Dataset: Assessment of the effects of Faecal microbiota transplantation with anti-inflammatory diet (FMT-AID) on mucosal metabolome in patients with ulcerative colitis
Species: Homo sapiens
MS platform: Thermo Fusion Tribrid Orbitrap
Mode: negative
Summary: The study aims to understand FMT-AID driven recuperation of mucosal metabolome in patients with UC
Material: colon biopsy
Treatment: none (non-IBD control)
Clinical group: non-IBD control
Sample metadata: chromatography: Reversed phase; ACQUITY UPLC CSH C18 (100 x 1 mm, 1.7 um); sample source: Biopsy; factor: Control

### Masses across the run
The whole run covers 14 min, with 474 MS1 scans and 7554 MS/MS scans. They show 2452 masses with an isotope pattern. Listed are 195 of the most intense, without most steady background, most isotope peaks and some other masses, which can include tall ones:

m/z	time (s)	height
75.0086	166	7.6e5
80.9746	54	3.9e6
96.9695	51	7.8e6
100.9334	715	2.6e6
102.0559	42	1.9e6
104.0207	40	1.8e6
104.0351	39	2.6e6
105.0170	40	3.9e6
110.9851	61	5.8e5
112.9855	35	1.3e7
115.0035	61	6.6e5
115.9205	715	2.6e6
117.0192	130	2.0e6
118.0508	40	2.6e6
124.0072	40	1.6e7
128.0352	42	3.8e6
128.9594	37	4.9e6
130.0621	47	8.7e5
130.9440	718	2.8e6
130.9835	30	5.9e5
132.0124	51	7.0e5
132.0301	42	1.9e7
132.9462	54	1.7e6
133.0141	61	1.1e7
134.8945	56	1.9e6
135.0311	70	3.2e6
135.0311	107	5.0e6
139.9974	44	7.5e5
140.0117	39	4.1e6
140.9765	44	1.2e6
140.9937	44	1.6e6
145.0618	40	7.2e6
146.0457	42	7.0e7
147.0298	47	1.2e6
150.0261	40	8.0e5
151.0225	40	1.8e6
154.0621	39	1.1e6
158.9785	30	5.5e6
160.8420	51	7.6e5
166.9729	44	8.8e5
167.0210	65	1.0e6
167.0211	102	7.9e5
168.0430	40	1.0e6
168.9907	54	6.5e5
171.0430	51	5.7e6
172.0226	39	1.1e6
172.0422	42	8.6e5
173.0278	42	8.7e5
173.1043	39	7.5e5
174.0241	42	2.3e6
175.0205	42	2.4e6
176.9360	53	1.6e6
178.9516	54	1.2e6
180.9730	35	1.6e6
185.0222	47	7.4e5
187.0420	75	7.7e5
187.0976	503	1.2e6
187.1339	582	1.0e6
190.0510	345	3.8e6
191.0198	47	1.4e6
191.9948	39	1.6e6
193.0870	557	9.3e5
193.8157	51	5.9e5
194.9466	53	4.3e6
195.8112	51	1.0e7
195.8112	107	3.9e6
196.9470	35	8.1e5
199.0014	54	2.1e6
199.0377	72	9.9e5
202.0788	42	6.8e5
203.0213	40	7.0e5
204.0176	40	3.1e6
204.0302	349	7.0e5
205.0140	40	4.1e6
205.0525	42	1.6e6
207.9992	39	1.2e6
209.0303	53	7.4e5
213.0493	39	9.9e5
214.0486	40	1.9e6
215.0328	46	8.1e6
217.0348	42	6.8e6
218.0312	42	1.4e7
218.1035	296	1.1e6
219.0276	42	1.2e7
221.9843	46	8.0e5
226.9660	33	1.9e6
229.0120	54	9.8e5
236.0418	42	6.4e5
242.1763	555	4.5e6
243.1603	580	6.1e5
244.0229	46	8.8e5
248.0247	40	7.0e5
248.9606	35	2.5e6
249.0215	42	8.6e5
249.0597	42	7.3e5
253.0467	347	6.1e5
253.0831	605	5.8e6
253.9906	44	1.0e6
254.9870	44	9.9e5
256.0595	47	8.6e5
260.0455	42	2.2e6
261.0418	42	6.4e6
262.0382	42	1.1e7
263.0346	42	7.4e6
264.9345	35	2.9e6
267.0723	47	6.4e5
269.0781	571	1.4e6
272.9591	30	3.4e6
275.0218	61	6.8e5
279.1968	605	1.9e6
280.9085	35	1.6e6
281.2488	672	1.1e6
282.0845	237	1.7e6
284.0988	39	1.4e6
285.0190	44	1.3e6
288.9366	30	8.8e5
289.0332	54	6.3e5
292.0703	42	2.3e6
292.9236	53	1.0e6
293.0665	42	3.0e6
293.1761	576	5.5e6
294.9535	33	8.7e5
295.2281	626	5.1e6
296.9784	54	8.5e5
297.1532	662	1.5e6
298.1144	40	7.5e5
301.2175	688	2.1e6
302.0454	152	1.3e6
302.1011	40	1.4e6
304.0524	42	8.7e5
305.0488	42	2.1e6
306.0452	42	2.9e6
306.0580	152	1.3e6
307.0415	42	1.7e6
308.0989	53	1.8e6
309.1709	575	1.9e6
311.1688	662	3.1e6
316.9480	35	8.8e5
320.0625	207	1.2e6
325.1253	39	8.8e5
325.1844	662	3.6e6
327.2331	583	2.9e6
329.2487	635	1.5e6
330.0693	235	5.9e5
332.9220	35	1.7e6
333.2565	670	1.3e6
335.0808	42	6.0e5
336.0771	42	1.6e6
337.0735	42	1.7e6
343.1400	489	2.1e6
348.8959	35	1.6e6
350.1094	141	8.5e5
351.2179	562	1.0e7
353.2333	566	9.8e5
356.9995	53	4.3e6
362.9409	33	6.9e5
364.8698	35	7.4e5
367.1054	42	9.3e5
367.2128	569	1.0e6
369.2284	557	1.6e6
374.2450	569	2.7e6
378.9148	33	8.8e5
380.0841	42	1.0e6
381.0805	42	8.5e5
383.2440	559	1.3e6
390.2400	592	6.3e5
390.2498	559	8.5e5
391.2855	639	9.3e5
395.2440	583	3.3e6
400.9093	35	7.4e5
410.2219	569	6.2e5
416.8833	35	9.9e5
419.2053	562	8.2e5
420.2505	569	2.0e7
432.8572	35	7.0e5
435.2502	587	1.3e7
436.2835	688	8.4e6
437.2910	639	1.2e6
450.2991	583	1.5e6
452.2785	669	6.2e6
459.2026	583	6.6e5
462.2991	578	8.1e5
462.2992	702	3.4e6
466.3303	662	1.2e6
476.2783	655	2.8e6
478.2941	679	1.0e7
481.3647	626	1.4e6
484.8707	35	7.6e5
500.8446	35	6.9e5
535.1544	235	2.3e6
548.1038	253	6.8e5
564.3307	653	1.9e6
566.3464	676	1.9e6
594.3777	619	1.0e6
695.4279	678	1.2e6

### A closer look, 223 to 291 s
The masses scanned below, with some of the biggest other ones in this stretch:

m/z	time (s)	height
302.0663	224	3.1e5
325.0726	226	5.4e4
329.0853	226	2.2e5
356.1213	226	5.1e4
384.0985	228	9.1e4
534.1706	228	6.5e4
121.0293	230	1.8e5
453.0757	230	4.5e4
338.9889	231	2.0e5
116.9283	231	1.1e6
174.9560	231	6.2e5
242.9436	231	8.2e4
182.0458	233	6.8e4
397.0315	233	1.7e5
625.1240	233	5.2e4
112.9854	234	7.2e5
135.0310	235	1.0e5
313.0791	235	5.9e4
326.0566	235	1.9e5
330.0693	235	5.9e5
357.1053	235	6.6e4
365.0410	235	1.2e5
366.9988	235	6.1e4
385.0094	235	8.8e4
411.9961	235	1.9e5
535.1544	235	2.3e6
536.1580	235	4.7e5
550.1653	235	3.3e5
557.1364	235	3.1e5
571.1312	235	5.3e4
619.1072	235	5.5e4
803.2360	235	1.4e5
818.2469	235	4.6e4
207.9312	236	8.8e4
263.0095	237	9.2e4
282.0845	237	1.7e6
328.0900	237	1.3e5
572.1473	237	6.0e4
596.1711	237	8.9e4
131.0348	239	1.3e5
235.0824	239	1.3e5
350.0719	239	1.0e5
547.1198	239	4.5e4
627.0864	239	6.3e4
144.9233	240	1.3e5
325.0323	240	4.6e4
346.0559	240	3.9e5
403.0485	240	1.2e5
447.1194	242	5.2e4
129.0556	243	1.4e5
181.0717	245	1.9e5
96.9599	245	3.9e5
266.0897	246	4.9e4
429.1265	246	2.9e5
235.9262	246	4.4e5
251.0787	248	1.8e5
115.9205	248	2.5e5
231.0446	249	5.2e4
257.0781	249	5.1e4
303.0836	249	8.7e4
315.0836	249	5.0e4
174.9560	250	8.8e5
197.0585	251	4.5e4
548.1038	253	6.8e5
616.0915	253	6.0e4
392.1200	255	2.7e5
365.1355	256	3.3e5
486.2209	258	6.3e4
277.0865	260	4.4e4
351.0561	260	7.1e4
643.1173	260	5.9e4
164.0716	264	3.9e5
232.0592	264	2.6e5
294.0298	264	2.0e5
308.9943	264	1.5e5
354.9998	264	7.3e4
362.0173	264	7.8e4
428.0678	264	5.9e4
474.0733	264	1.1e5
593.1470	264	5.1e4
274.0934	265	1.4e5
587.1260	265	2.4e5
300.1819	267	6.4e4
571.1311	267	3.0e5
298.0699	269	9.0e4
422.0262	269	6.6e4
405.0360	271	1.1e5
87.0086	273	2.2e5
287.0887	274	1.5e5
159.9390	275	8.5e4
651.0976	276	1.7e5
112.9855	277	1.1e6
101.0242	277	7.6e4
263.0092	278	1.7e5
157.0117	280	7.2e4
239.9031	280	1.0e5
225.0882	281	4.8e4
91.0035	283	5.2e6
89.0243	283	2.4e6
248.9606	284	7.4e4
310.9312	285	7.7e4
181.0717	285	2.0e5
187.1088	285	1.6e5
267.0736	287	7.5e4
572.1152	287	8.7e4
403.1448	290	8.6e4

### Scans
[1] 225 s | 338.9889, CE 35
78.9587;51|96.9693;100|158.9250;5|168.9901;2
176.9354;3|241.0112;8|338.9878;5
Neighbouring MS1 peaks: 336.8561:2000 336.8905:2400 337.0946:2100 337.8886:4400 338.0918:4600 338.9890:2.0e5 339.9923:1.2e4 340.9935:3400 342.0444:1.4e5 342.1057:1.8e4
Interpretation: C6H13O12P2-; most likely C6H14O12P2 as [M-H]-. No structure assigned. Confidence 0.99. Likely class: Organooxygen compounds.
Peaks: 338.9878 = C6H13O12P2- precursor | 241.0112 = C6H10O8P- | 96.9693 = H2O4P- | 78.9587 = O3P-

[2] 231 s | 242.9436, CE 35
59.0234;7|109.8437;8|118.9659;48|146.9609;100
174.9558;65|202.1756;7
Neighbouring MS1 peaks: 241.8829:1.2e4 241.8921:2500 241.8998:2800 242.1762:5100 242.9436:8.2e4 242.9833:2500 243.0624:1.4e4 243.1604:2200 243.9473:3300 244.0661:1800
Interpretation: Reads as inorganic or metal-containing ion. A better scan would help confirm this. Confidence 0.78.

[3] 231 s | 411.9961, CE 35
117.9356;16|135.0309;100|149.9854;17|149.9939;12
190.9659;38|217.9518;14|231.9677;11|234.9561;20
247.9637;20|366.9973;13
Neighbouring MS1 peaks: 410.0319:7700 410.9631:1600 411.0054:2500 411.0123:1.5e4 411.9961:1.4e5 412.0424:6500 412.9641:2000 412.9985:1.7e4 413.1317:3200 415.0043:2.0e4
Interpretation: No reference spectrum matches. Formula: undetermined.

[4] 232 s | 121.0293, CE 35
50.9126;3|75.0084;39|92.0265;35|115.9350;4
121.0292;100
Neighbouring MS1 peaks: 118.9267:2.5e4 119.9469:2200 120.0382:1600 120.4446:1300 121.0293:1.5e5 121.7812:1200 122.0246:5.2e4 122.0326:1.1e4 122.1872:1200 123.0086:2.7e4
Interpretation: Tentative composition C7H5O2-.

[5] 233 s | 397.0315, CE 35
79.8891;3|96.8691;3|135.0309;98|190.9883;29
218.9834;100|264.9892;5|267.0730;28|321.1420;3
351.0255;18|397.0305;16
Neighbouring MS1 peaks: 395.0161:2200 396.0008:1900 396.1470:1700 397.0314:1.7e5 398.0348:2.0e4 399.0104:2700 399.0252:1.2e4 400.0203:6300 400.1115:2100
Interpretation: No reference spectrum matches. Formula candidates: C10H15N4O9P2-, score 0.15. Losses from the precursor: CH2O2 to 351.0255.

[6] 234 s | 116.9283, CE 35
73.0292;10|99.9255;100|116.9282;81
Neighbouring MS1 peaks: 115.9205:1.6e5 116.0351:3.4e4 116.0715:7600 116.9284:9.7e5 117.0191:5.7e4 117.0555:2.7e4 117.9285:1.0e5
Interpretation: Reads as inorganic or metal-containing ion. Confidence 0.65.

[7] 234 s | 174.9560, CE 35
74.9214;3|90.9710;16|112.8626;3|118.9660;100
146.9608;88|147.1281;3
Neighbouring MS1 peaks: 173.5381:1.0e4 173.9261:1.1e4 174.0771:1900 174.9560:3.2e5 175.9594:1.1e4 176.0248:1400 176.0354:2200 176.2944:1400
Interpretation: Reads as calcium adduct ion (CaC3H3O6-). Confidence 0.89.

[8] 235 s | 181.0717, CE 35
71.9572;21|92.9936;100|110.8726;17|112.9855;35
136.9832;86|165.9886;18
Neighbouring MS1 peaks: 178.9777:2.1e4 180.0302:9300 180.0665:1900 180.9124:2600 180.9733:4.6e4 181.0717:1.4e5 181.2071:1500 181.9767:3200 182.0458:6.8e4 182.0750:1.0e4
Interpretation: Tentative composition C6H13O6-. A better scan would help confirm this. Much of the strong signal is not assigned to this ion.

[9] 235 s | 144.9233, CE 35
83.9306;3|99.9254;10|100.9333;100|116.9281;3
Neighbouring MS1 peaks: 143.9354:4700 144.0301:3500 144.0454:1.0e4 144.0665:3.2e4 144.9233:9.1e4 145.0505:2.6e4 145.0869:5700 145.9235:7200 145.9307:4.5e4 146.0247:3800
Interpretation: Reads as inorganic or metal-containing ion. Confidence 0.80.

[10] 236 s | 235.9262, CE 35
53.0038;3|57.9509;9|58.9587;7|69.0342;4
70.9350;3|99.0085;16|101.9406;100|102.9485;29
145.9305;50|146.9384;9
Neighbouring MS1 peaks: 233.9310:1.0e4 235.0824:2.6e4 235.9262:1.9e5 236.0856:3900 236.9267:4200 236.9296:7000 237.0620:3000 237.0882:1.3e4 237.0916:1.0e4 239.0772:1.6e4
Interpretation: Reads as inorganic or metal-containing ion. Confidence 0.80.

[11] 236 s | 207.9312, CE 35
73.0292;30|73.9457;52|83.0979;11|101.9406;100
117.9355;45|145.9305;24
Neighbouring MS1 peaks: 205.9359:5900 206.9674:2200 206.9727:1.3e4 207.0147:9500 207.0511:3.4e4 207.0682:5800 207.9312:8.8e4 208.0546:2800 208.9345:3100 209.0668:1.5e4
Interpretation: Reads as inorganic or metal-containing ion. Confidence 0.80.

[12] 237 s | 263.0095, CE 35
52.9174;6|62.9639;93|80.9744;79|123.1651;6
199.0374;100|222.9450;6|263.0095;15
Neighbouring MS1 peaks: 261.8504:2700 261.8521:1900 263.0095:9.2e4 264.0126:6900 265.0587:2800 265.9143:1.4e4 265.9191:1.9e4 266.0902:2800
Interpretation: Tentative composition C5H13O8P2-. Confidence 0.89.
Peaks: 263.0095 = C5H13O8P2- precursor | 80.9744 = H2O3P-

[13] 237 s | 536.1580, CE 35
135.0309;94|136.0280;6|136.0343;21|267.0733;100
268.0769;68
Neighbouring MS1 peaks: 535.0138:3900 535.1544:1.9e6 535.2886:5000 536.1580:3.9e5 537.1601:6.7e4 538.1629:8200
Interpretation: The ion is C20H23N8O10-. The selected precursor is its M+1 isotope peak. Confidence 0.97.

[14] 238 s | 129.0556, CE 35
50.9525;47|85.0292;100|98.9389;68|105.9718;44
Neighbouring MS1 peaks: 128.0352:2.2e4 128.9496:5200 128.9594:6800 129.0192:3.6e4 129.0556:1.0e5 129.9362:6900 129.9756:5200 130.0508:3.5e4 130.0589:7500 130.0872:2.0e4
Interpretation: Tentative composition C6H9O3-. Much of the strong signal is not assigned to this ion.

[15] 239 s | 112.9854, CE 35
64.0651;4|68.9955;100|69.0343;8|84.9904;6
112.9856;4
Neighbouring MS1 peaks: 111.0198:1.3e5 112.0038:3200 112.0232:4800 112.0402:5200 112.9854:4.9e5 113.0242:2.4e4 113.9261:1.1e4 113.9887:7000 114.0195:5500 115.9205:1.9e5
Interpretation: [M-H]- of C2HF3O2, probably Trifluoroacetic acid, O=C(O)C(F)(F)F. Confidence 0.81.
Peaks: 112.9856 = C2F3O2- precursor | 84.9904 = CF3O- | 68.9955 = CF3-
Structure candidates for C2HF3O2 [M-H]-, most likely first: 0.81 Trifluoroacetic acid, O=C(O)C(F)(F)F | 0.19 something else

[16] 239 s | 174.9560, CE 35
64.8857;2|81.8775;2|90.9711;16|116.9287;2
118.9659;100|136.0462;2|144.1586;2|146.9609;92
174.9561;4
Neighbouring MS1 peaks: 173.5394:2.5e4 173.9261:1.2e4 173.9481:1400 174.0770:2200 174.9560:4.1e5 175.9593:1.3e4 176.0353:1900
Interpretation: Reads as calcium adduct ion (CaC3H3O6-). Confidence 0.89.

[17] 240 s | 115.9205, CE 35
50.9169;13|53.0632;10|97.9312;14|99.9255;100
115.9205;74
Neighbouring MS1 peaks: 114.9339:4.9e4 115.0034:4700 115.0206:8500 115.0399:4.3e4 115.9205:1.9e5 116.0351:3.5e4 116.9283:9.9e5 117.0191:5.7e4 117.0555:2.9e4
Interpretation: Reads as inorganic or metal-containing ion. Confidence 0.65.

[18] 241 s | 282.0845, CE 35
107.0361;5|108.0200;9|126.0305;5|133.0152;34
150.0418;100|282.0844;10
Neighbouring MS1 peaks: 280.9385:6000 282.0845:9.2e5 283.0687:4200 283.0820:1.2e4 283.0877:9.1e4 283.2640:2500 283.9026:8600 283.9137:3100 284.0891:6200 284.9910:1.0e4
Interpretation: Guanosine, C10H13N5O5, [M-H]-, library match (level 2). SMILES N=c1nc(O)c2ncn(C3OC(CO)C(O)C3O)c2[nH]1.
Peaks: 282.0844 = C10H12N5O5- precursor | 150.0418 = C5H4N5O- from *n1cnc2c(O)nc(=N)[nH]c21 | 126.0305 = C4H4N3O2- | 108.0200 = C4H2N3O- | 107.0361 = C4H3N4-

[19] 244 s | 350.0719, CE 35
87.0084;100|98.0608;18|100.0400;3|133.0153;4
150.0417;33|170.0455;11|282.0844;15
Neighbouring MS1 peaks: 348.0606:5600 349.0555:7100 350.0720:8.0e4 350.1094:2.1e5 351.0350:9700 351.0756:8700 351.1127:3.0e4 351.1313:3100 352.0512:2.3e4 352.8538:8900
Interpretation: Comes out with scan 18, and together they fit one molecule, C10H13N5O5, as [M-H]- there and [M-H+HCOONa]- here. So this ion is probably C11H13N5NaO7-.
Peaks: 282.0844 = C10H12N5O5- | 170.0455 = C7H8NO4- | 150.0417 = C5H4N5O- | 98.0608 = C5H8NO- | 87.0084 = C3H3O3-

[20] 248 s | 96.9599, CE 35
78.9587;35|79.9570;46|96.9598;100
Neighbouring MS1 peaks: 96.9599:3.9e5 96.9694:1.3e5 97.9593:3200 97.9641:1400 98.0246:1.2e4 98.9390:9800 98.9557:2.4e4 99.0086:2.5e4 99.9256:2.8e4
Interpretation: The ion is HO4S-. Possibly formed in the source. Confidence 0.95.

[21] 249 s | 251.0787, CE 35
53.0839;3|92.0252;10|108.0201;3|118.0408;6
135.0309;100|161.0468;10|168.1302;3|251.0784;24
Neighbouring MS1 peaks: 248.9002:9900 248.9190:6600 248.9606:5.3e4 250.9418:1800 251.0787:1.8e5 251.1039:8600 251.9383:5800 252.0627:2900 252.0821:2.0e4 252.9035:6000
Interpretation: Level 2: Deoxyinosine | C10H12N4O4 | [M-H]- | O=c1[nH]cnc2c1ncn2C1CC(O)C(CO)O1 Stereochemistry is not determined.
Peaks: 251.0784 = C10H11N4O4- precursor | 161.0468 = C7H5N4O- | 135.0309 = C5H3N4O- from *n1cnc2c(=O)[nH]cnc21 | 118.0408 = C6H4N3- | 108.0201 = C4H2N3O- | 92.0252 = C4H2N3-

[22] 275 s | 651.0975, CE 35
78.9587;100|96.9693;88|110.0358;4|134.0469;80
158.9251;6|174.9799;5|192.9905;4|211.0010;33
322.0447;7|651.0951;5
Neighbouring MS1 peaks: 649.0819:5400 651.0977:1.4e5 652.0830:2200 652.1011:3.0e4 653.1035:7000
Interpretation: C19H25N8O14P2-; most likely C19H26N8O14P2 as [M-H]-. No structure assigned. Confidence 0.98.
Peaks: 651.0951 = C19H25N8O14P2- precursor | 211.0010 = C5H8O7P- | 174.9799 = C5H4O5P- | 134.0469 = C5H4N5- | 110.0358 = C4H4N3O- | 96.9693 = H2O4P- | 78.9587 = O3P-
Structure candidates for C19H26N8O14P2 [M-H]-, most likely first: 0.17 Nc1ccn(C2OC(COP(=O)(O)OC3C(CO)OC(n4cnc5c(N)ncnc54)C3O)C(OP(=O)(O)O)C2O)c(=O)n1 | 0.06 Nc1ccn(C2OC(COP(=O)(O)OC3C(COP(=O)(O)O)OC(n4cnc5c(N)ncnc54)C3O)C(O)C2O)c(=O)n1 | 0.05 Nc1ccn(C2OC(CO)C(OP(=O)(O)OCC3OC(n4cnc5c(N)ncnc54)C(O)C3OP(=O)(O)O)C2O)c(=O)n1 (in silico) | 0.04 Nc1ccn(C2OC(COP(=O)(O)OC3C(CO)OC(n4cnc5c(N)ncnc54)C3OP(=O)(O)O)C(O)C2O)c(=O)n1 | 0.68 something else

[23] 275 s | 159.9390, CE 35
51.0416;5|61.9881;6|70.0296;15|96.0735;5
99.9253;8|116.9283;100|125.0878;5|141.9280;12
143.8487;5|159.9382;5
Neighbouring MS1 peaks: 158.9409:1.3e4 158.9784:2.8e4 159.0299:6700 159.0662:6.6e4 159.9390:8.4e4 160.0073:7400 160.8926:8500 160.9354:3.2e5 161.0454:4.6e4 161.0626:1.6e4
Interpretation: Reads as inorganic or metal-containing ion. Confidence 0.80.

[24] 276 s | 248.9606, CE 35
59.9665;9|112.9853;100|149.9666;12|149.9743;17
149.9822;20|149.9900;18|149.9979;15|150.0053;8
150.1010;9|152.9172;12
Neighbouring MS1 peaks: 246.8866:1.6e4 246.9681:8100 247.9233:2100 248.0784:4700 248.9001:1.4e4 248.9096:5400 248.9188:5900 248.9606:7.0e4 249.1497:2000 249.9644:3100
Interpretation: Reads as inorganic or metal-containing ion. Confidence 0.80.

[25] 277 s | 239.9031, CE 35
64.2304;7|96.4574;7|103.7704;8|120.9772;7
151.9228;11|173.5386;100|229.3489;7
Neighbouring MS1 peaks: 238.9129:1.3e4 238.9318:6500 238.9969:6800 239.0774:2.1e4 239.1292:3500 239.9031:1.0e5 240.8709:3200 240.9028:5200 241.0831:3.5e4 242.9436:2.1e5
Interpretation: Tentative composition C6HCl3NO3-. A better scan would help confirm this. Much of the strong signal is not assigned to this ion.

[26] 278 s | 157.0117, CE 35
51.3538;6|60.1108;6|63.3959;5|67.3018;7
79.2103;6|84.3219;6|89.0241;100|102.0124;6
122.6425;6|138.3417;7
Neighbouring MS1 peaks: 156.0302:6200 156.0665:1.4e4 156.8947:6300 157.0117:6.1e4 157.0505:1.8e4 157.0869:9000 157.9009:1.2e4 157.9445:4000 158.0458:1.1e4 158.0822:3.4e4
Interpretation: Tentative composition C4H6NaO5-. This ion alone may not settle the call. Confidence 0.89.
Peaks: 89.0241 = C3H5O3-

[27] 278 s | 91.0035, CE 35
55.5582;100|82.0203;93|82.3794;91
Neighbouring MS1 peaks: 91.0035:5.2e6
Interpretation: Reads as inorganic or metal-containing ion. A better scan would help confirm this. Confidence 0.78.

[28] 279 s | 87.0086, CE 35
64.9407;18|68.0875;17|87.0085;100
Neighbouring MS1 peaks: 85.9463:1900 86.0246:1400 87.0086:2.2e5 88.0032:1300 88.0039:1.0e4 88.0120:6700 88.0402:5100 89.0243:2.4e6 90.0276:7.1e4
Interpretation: The ion is C3H3O3-. Possibly formed in the source.

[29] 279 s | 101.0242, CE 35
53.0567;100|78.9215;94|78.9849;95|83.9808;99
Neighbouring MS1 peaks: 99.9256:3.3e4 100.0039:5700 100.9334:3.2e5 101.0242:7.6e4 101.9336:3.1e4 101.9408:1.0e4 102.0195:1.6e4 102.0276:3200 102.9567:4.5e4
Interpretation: The ion is C4H5O3-. A better scan would help confirm this. Much of the strong signal is not assigned to this ion. The spectrum may be mixed.

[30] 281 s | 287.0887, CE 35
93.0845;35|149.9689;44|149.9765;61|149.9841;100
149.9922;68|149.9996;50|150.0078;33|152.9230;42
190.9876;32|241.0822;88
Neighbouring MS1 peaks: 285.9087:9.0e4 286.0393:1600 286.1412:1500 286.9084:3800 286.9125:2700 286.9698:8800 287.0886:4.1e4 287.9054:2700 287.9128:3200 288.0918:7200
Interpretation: The ion is C11H15N2O7-. A better scan would help confirm this.

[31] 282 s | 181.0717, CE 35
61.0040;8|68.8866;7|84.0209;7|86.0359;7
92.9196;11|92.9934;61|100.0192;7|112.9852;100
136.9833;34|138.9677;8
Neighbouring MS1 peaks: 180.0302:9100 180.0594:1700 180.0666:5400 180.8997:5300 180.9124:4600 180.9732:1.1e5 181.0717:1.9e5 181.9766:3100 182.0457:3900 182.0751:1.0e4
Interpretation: Tentative composition C6H13O6-. Much of the strong signal is not assigned to this ion.

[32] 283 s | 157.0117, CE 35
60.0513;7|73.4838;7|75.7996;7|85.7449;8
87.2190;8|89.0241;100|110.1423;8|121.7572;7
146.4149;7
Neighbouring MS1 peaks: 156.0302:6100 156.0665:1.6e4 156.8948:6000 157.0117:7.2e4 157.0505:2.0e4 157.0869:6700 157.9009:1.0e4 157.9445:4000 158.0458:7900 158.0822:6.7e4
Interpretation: Tentative composition C4H6NaO5-. This ion alone may not settle the call. Confidence 0.84.
Peaks: 89.0241 = C3H5O3-

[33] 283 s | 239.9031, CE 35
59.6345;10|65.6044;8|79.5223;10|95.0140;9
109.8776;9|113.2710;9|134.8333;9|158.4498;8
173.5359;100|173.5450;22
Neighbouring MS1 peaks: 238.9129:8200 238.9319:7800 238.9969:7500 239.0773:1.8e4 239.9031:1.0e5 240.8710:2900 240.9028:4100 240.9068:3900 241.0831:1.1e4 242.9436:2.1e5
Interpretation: Tentative composition C6HCl3NO3-. A better scan would help confirm this. Much of the strong signal is not assigned to this ion.

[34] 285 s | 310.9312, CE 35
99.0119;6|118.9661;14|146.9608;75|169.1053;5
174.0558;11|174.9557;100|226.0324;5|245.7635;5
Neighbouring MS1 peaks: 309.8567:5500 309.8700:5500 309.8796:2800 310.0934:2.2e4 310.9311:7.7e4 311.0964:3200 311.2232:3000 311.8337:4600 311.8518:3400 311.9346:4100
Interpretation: Reads as inorganic or metal-containing ion. Confidence 0.80.

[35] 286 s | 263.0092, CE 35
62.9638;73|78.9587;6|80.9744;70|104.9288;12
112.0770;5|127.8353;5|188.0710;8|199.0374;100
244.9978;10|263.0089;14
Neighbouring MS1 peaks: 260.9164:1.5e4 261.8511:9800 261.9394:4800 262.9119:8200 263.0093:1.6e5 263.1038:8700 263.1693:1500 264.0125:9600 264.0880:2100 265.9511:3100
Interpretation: Tentative composition C5H13O8P2-. Confidence 0.89.
Peaks: 263.0089 = C5H13O8P2- precursor | 244.9978 = C5H11O7P2- | 80.9744 = H2O3P- | 78.9587 = O3P-

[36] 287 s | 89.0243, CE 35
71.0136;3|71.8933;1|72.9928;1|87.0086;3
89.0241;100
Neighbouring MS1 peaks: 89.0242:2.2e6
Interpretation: C3H5O3-; most likely C3H6O3 as [M-H]-. No structure assigned. Confidence 0.78.
Peaks: 89.0241 = C3H5O3- precursor | 72.9928 = C2HO3- | 71.0136 = C3H3O2-

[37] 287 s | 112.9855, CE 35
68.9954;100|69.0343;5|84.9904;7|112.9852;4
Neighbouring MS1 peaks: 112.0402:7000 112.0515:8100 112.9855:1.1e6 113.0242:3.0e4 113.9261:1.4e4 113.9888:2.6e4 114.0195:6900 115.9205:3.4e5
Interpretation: [M-H]- of C2HF3O2, probably Trifluoroacetic acid, O=C(O)C(F)(F)F. Confidence 0.81.
Peaks: 112.9852 = C2F3O2- precursor | 84.9904 = CF3O- | 68.9954 = CF3-
Structure candidates for C2HF3O2 [M-H]-, most likely first: 0.81 Trifluoroacetic acid, O=C(O)C(F)(F)F | 0.19 something else

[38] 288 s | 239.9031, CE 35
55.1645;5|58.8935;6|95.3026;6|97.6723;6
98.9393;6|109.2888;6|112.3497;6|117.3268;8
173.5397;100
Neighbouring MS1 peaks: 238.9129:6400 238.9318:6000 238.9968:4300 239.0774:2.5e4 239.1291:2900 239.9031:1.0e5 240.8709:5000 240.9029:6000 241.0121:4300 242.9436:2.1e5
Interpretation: Reads as iron adduct ion (FeC3H4O7S-). A better scan would help confirm this. Confidence 0.70.

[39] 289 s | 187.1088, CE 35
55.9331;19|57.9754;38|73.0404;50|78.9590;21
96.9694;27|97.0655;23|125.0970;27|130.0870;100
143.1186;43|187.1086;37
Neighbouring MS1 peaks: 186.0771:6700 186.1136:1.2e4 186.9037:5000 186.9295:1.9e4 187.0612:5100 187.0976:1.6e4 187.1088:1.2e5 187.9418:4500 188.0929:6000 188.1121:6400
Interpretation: C8H15N2O3-; most likely C8H16N2O3 as [M-H]-. No structure assigned. A better scan would help confirm this. Confidence 0.81.
Peaks: 187.1086 = C8H15N2O3- precursor | 143.1186 = C7H15N2O- | 130.0870 = C6H12NO2- | 97.0655 = C6H9O- | 73.0404 = C2H5N2O-
Structure candidates for C8H16N2O3 [M-H]-, most likely first: 0.28 Gly-Leu, CC(C)CC(NC(=O)CN)C(=O)O | 0.72 something else

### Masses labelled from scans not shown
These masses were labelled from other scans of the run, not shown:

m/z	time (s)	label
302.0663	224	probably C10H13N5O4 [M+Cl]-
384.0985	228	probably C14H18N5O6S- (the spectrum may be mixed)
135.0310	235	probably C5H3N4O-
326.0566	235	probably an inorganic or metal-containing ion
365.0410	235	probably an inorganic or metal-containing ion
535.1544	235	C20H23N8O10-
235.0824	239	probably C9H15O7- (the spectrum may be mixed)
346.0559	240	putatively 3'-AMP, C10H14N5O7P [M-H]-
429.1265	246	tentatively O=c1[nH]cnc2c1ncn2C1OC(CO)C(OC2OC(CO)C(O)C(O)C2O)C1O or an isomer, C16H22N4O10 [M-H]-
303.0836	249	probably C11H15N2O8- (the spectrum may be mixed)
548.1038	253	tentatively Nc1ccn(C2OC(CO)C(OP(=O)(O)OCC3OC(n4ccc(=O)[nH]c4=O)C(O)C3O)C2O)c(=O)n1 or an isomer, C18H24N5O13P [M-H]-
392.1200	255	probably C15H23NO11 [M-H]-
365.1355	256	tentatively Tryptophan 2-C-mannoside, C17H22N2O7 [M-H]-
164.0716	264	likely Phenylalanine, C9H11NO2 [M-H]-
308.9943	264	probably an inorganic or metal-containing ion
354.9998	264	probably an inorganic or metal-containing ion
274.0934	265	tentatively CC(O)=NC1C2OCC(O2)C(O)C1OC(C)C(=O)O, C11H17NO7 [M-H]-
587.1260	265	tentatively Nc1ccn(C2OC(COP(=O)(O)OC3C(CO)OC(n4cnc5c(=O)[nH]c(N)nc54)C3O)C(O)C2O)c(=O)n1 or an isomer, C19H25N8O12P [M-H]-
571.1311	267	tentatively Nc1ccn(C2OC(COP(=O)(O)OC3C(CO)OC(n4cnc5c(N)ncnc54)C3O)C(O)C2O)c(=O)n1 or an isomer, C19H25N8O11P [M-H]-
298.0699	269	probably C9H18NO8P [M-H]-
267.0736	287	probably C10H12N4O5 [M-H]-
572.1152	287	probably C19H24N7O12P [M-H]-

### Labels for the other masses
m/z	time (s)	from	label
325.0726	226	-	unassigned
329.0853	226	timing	probably [M+NO3]- of the molecule that gives 302.0663 (C10H13N5O4)
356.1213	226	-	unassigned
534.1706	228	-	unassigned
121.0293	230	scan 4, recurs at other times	tentatively C7H5O2- (perhaps background, or a peak's tail)
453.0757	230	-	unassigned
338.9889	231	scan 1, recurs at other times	probably C6H14O12P2 [M-H]- (perhaps background, or a peak's tail)
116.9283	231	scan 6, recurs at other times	probably an inorganic or metal-containing ion (perhaps background, or a peak's tail)
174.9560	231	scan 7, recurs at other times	probably a calcium adduct ion (perhaps background, or a peak's tail)
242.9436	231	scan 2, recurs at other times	probably an inorganic or metal-containing ion (perhaps background, or a peak's tail)
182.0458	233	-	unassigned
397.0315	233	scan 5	unassigned
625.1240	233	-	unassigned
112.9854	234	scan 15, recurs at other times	likely Trifluoroacetic acid, C2HF3O2 [M-H]-, usually a lab contaminant (perhaps background, or a peak's tail)
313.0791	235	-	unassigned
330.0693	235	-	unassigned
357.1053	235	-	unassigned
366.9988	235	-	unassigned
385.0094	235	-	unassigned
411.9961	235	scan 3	unassigned
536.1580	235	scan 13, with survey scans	probably an isotope peak of 535.1544
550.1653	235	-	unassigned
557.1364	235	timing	probably [M+Na-2H]- of the molecule that gives 535.1544 (C20H24N8O10)
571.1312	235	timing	probably [M+Cl]- of the molecule that gives 535.1544 (C20H24N8O10)
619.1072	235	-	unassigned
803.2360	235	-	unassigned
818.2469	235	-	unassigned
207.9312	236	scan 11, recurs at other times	probably an inorganic or metal-containing ion (perhaps background, or a peak's tail)
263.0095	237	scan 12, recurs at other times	tentatively C5H13O8P2- (perhaps background, or a peak's tail)
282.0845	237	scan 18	putatively Guanosine, C10H13N5O5 [M-H]-
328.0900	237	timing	probably [M+HCOO]- of the molecule that gives 282.0845 (putatively Guanosine)
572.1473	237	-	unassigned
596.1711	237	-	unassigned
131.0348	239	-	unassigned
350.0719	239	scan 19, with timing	probably [M-H+HCOONa]- of the molecule that gives 282.0845 (putatively Guanosine)
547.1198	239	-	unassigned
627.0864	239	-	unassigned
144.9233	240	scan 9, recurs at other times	probably an inorganic or metal-containing ion (perhaps background, or a peak's tail)
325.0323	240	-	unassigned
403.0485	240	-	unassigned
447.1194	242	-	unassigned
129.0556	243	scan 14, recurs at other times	tentatively C6H9O3- (the spectrum may be mixed) (perhaps background, or a peak's tail)
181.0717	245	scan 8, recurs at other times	tentatively C6H13O6- (the spectrum may be mixed) (perhaps background, or a peak's tail)
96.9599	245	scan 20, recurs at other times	probably HO4S- (perhaps background, or a peak's tail)
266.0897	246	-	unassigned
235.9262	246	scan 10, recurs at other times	probably an inorganic or metal-containing ion (perhaps background, or a peak's tail)
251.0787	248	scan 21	putatively Deoxyinosine, C10H12N4O4 [M-H]-
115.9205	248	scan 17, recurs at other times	probably an inorganic or metal-containing ion (perhaps background, or a peak's tail)
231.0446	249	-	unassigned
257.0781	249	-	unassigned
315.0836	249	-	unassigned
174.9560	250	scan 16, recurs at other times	probably a calcium adduct ion (perhaps background, or a peak's tail)
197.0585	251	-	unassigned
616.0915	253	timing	probably [M-H+HCOONa]- of the molecule that gives 548.1038 (C18H24N5O13P)
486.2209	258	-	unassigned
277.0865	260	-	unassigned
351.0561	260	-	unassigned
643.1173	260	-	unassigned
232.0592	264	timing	probably [M-H+HCOONa]- of the molecule that gives 164.0716 (likely Phenylalanine)
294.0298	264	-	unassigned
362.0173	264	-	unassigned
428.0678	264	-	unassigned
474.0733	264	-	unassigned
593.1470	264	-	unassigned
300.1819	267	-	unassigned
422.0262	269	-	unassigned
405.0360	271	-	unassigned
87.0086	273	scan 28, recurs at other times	probably C3H3O3- (perhaps background, or a peak's tail)
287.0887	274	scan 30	probably C11H15N2O7-
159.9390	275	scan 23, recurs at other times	probably an inorganic or metal-containing ion (perhaps background, or a peak's tail)
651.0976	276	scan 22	probably C19H26N8O14P2 [M-H]-
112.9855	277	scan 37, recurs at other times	likely Trifluoroacetic acid, C2HF3O2 [M-H]-, usually a lab contaminant (perhaps background, or a peak's tail)
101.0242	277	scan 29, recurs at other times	probably C4H5O3- (the spectrum may be mixed) (perhaps background, or a peak's tail)
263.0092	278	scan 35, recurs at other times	tentatively C5H13O8P2- (perhaps background, or a peak's tail)
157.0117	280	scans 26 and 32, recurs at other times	tentatively C4H6NaO5- (perhaps background, or a peak's tail)
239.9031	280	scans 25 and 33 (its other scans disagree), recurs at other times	tentatively C6HCl3NO3- (the spectrum may be mixed) (perhaps background, or a peak's tail)
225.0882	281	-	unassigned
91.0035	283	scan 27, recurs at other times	probably an inorganic or metal-containing ion (perhaps background, or a peak's tail)
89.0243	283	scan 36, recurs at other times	probably C3H6O3 [M-H]- (perhaps background, or a peak's tail)
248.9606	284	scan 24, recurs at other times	probably an inorganic or metal-containing ion (perhaps background, or a peak's tail)
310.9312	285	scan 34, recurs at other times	probably an inorganic or metal-containing ion (perhaps background, or a peak's tail)
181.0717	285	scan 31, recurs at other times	tentatively C6H13O6- (the spectrum may be mixed) (perhaps background, or a peak's tail)
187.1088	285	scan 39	probably C8H16N2O3 [M-H]-
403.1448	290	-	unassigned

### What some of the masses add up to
- At 224 s, 2 masses probably come from one molecule, C10H13N5O4: 302.0663 [M+Cl]- and 329.0853 [M+NO3]-.
- At 235 s, 3 masses probably come from one molecule, C20H24N8O10: 535.1544 [M-H]-, 571.1312 [M+Cl]- and 557.1364 [M+Na-2H]-.
- At 237 s, 3 masses probably come from one molecule, putatively Guanosine (C10H13N5O5): 282.0845 [M-H]-, 328.0900 [M+HCOO]- and 350.0719 [M-H+HCOONa]-.
- At 253 s, 2 masses probably come from one molecule, tentatively Nc1ccn(C2OC(CO)C(OP(=O)(O)OCC3OC(n4ccc(=O)[nH]c4=O)C(O)C3O)C2O)c(=O)n1 or an isomer (C18H24N5O13P): 548.1038 [M-H]- and 616.0915 [M-H+HCOONa]-.
- At 264 s, 2 masses probably come from one molecule, likely Phenylalanine (C9H11NO2): 164.0716 [M-H]- and 232.0592 [M-H+HCOONa]-.